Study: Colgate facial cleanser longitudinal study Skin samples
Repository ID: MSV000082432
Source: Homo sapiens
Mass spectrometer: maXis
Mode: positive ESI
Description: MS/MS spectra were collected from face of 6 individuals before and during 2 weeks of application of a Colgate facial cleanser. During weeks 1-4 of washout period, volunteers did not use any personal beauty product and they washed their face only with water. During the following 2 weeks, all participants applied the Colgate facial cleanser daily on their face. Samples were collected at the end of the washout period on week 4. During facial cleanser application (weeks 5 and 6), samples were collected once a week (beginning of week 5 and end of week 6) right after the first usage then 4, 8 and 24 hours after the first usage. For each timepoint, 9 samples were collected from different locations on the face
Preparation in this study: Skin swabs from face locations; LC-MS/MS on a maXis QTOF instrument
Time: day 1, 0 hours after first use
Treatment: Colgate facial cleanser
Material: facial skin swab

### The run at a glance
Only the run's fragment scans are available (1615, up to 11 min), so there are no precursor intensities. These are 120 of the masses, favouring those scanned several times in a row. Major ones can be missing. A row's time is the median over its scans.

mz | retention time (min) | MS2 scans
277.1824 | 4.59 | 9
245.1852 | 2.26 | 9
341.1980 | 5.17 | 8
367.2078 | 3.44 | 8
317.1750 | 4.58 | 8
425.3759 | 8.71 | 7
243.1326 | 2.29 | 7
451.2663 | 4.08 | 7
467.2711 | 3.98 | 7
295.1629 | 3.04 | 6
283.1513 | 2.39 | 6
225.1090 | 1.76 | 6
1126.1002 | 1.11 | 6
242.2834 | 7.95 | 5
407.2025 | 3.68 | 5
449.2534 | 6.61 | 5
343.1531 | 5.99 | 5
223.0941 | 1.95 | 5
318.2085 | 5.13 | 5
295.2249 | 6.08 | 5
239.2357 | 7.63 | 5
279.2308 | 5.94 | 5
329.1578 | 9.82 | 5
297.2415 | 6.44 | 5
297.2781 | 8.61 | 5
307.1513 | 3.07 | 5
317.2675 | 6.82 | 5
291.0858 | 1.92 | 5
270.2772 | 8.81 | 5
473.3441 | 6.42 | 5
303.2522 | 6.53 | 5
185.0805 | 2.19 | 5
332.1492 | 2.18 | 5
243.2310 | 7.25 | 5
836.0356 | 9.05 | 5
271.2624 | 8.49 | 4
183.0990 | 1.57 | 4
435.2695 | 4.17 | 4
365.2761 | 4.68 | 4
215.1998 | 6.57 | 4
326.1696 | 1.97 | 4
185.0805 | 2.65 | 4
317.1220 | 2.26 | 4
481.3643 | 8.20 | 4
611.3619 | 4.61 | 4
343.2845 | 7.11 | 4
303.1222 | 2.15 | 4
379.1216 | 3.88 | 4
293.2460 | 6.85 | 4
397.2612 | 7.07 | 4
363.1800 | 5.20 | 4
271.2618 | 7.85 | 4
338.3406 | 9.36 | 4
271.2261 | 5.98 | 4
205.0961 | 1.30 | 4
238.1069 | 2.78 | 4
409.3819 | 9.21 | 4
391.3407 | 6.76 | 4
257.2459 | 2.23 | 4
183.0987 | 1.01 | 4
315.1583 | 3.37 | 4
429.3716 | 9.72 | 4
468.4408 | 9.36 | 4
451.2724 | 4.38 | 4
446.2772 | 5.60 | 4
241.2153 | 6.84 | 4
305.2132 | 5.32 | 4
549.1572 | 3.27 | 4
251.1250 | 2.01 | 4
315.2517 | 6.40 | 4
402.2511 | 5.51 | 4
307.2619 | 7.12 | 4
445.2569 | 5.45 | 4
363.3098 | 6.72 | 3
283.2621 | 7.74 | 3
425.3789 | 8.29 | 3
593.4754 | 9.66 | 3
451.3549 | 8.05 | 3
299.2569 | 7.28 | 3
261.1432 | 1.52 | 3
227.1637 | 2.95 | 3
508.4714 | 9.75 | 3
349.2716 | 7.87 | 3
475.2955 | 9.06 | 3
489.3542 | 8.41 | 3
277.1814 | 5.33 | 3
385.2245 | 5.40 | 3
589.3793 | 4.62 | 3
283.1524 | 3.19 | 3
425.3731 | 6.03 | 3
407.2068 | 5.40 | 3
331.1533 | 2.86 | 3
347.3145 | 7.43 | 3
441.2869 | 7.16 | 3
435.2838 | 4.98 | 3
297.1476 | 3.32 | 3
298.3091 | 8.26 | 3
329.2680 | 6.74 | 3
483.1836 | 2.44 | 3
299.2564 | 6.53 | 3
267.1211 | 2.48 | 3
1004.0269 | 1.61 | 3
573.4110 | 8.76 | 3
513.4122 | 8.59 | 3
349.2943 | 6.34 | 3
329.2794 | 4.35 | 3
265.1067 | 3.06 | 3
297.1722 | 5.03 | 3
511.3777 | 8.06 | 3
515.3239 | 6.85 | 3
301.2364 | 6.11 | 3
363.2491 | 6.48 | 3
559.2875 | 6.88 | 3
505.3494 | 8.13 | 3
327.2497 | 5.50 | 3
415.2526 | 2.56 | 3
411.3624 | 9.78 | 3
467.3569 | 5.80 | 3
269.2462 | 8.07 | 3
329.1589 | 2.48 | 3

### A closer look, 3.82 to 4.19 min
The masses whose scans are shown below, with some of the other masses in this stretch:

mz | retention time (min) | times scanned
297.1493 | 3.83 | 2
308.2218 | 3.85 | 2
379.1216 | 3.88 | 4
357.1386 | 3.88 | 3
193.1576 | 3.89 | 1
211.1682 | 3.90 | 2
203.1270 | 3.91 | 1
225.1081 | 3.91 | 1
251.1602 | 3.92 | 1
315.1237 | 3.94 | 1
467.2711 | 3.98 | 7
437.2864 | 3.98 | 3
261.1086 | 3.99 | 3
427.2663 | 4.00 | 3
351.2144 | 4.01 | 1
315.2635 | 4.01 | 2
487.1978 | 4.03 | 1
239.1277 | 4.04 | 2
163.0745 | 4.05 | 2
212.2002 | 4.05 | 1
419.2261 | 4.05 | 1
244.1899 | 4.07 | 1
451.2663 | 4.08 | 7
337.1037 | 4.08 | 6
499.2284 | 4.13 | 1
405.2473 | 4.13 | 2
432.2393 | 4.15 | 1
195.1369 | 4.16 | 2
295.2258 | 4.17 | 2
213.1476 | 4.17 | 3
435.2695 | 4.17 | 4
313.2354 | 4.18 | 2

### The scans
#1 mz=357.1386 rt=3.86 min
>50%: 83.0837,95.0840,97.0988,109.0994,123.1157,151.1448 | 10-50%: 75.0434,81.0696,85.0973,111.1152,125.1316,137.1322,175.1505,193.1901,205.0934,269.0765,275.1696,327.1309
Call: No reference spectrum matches. No formula scored well. Small ions: 137.1322 C10H17+, 125.1316 C9H17+, 81.0696 C6H9+, 75.0434 C3H7O2+.

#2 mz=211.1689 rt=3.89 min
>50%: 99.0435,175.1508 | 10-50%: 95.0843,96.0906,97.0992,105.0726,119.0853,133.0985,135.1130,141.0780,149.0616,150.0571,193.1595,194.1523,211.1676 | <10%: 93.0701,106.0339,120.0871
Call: Composition C13H23O2+; not identified further. This scan alone may not settle the call.

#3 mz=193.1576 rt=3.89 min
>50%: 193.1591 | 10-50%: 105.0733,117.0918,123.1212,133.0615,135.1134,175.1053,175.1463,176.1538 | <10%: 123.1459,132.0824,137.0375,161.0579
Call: Ion C13H21O+, likely [M+H]+ of C13H20O; structure open.

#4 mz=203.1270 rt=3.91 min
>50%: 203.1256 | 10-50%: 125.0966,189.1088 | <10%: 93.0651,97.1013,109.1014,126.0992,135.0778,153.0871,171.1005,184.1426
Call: Ion C10H19O4+, likely [M+H]+ of C10H18O4; structure open.

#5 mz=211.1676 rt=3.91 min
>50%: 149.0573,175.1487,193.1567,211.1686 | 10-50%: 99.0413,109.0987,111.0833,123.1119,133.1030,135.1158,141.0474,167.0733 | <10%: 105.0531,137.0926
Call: Composition C13H23O2+; not identified further. This scan alone may not settle the call.

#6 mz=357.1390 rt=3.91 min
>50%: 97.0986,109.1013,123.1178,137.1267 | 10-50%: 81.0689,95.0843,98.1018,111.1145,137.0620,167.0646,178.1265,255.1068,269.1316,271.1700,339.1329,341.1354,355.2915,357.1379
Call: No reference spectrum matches. No formula scored well. Small ions: 123.1178 C9H15+, 109.1013 C8H13+.

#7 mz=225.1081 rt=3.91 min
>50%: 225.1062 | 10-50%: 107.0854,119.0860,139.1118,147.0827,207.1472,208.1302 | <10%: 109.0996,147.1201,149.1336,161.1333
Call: Appears at about the same time as scan 4, and together they fit one molecule, C10H18O4, as [M+H]+ there and [M+Na]+ here. From this scan alone: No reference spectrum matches. No formula scored well.

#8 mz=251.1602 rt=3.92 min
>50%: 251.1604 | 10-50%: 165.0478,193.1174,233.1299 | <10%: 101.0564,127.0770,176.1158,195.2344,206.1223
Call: Tentative composition C13H24NaO3+. This scan alone may not settle the call.

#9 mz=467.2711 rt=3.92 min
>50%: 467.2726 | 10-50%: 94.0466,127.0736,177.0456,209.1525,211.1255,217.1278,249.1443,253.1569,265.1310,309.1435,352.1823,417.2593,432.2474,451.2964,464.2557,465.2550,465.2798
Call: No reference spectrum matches. No formula scored well.

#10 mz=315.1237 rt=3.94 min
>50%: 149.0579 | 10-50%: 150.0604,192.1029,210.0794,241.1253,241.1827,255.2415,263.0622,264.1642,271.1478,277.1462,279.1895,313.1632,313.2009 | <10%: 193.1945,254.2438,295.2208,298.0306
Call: Tentative composition C18H19O5+. This scan alone may not settle the call. Some main peaks are unassigned, so the spectrum may be mixed.

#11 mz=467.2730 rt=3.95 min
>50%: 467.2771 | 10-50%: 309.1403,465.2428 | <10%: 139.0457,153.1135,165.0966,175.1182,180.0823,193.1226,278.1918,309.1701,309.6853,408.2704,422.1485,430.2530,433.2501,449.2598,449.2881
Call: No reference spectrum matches. No formula scored well.

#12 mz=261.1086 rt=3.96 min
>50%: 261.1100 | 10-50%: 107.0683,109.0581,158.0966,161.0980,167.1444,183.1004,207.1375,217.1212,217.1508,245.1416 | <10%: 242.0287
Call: Tentative composition C13H18NaO4+. This scan alone may not settle the call.

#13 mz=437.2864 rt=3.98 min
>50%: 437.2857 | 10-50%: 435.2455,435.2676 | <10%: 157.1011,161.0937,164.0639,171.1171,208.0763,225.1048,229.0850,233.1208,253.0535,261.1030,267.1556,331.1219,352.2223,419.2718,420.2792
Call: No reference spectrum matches. No formula scored well. Small ions: 171.1171 C13H15+, 157.1011 C12H13+.

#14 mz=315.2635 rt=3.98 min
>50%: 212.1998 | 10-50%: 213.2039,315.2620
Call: [M+H]+ of C17H34N2O3; best candidate, uncertain: 2-[3-(decanoylamino)propyl-dimethylazaniumyl]acetate, CCCCCCCCCC(=O)NCCC[N+](C)(C)CC(=O)[O-]. Confidence 0.68.
Peaks: m/z 315.2620 precursor; m/z 212.1998 C13H26NO+ (loss of C4H9NO2)
Chance of each structure for C17H34N2O3 [M+H]+: 2-[3-(decanoylamino)propyl-dimethylazaniumyl]acetate, CCCCCCCCCC(=O)NCCC[N+](C)(C)CC(=O)[O-] (0.68); not listed (0.32)

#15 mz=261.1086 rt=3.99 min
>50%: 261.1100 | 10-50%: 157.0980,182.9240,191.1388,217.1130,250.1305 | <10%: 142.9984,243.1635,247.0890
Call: Composition C13H18NaO4+; not identified further. This scan alone may not settle the call.

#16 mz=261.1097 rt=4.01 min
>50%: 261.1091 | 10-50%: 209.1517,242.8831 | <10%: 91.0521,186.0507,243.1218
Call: Composition C13H18NaO4+; not identified further. This scan alone may not settle the call.

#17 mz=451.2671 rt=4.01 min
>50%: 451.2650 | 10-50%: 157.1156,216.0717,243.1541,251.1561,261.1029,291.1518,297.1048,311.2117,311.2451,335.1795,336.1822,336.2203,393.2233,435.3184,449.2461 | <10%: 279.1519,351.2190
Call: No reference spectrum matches. No formula scored well.

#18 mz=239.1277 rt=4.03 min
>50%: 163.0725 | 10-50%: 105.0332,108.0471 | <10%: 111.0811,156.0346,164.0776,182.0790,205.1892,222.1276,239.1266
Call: Composition C13H19O4+; not identified further. This scan alone may not settle the call. Some main peaks are unassigned, so the spectrum may be mixed.

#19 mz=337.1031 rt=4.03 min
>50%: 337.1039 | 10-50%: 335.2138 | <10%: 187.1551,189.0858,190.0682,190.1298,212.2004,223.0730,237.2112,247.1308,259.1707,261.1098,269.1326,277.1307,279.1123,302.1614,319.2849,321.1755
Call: Tentative composition C18H18NaO5+. Another ion of the same compound would help confirm this.

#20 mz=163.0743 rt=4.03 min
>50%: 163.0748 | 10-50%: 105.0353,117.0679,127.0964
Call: Composition C10H11O2+; not identified further. This scan alone may not settle the call.

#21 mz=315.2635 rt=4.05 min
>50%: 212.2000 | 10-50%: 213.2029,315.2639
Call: [M+H]+ of C17H34N2O3; best candidate, uncertain: 2-[3-(decanoylamino)propyl-dimethylazaniumyl]acetate, CCCCCCCCCC(=O)NCCC[N+](C)(C)CC(=O)[O-]. Confidence 0.54.
Peaks: m/z 315.2639 precursor; m/z 212.2000 C13H26NO+ (loss of C4H9NO2)
Chance of each structure for C17H34N2O3 [M+H]+: 2-[3-(decanoylamino)propyl-dimethylazaniumyl]acetate, CCCCCCCCCC(=O)NCCC[N+](C)(C)CC(=O)[O-] (0.54); not listed (0.46)

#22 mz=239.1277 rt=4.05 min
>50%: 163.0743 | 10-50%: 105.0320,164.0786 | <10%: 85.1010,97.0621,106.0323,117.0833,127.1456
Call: Ion C13H19O4+, likely [M+H]+ of C13H18O4; structure open. Confidence 0.93. Class: Benzene and substituted derivatives. This scan alone may not settle the call.
Peaks: m/z 163.0743 C10H11O2+ (loss of C3H8O2); m/z 85.1010 C6H13+ (loss of C7H6O4)
Chance of each structure for C13H18O4 [M+H]+: 1-(2-hydroxypropoxy)propan-2-yl benzoate, CC(O)COCC(C)OC(=O)c1ccccc1 (0.17); 1-(1-hydroxypropan-2-yloxy)propan-2-yl benzoate, CC(CO)OCC(C)OC(=O)c1ccccc1 (0.08); 2-(2-hydroxypropoxy)propyl benzoate, CC(O)COC(C)COC(=O)c1ccccc1 (0.08); 3-(3-hydroxypropoxy)propyl benzoate, O=C(OCCCOCCCO)c1ccccc1 (0.05); 2-(1-hydroxypropan-2-yloxy)propyl benzoate, CC(CO)OC(C)COC(=O)c1ccccc1 (0.04); not listed (0.58)

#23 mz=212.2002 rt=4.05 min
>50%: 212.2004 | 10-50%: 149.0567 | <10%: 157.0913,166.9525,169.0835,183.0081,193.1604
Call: Tentative composition C13H26NO+.

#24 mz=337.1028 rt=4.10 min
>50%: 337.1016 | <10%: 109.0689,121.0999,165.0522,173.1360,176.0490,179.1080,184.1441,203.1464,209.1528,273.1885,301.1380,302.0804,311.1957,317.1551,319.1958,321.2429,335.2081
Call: Tentative composition C18H18NaO5+. Another ion of the same compound would help confirm this.

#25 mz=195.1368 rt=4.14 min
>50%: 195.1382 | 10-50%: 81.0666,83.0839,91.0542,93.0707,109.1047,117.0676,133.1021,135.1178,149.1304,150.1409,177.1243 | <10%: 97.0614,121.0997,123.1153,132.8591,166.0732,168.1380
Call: Composition C12H19O2+; not identified further. This scan alone may not settle the call.

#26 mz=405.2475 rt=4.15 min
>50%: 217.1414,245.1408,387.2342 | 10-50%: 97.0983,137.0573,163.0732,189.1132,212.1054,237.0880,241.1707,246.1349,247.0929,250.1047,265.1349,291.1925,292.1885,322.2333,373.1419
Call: Composition C20H37O8+; not identified further. This scan alone may not settle the call.

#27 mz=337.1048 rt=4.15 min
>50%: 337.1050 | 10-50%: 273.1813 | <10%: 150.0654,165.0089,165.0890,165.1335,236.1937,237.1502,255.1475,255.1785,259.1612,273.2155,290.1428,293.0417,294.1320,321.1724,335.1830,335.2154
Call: Tentative composition C18H18NaO5+. Another ion of the same compound would help confirm this.

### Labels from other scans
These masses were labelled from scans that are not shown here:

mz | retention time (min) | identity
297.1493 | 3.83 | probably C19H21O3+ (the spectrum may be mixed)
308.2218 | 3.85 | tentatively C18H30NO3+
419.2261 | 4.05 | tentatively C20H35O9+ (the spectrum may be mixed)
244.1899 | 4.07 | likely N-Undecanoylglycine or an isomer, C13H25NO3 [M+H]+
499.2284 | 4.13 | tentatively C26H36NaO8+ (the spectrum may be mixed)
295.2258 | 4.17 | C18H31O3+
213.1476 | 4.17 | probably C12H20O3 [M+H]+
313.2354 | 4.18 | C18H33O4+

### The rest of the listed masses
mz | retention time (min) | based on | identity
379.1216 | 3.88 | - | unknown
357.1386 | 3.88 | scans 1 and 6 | unknown
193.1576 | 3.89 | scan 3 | probably C13H20O [M+H]+
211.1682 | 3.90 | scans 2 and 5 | probably C13H23O2+
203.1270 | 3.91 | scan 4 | probably C10H18O4 [M+H]+
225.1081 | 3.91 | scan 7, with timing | probably [M+Na]+ of the molecule that gives 203.1270 (C10H18O4)
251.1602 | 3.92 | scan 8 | tentatively C13H24NaO3+
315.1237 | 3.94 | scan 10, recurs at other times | tentatively C18H19O5+ (the spectrum may be mixed) (perhaps background, or a peak's tail)
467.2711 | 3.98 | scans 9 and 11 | unknown
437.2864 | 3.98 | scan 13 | unknown
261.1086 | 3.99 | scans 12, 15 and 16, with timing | probably [M+Na]+ of the molecule that gives 239.1277 (C13H18O4)
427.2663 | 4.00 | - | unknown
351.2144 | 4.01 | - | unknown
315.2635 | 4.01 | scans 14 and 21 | tentatively 2-[3-(decanoylamino)propyl-dimethylazaniumyl]acetate, C17H34N2O3 [M+H]+, usually a lab contaminant
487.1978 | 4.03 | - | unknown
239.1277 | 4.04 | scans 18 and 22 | probably C13H18O4 [M+H]+
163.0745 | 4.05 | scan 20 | probably C10H11O2+
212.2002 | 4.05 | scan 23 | tentatively C13H26NO+
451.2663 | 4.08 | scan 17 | unknown
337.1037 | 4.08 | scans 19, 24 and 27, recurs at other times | tentatively C18H18NaO5+ (perhaps background, or a peak's tail)
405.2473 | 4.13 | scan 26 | probably C20H37O8+
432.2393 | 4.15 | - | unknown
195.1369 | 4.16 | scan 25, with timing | probably [M+H-H2O]+ of the molecule that gives 213.1476 (C12H20O3)
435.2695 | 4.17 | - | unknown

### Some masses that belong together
- At 3.91 min, 2 masses probably come from one molecule, C10H18O4: 203.1270 [M+H]+ and 225.1081 [M+Na]+.
- At 4.04 min, 2 masses probably come from one molecule, C13H18O4: 239.1277 [M+H]+ and 261.1086 [M+Na]+.
- At 4.17 min, 2 masses probably come from one molecule, C12H20O3: 213.1476 [M+H]+ and 195.1369 [M+H-H2O]+.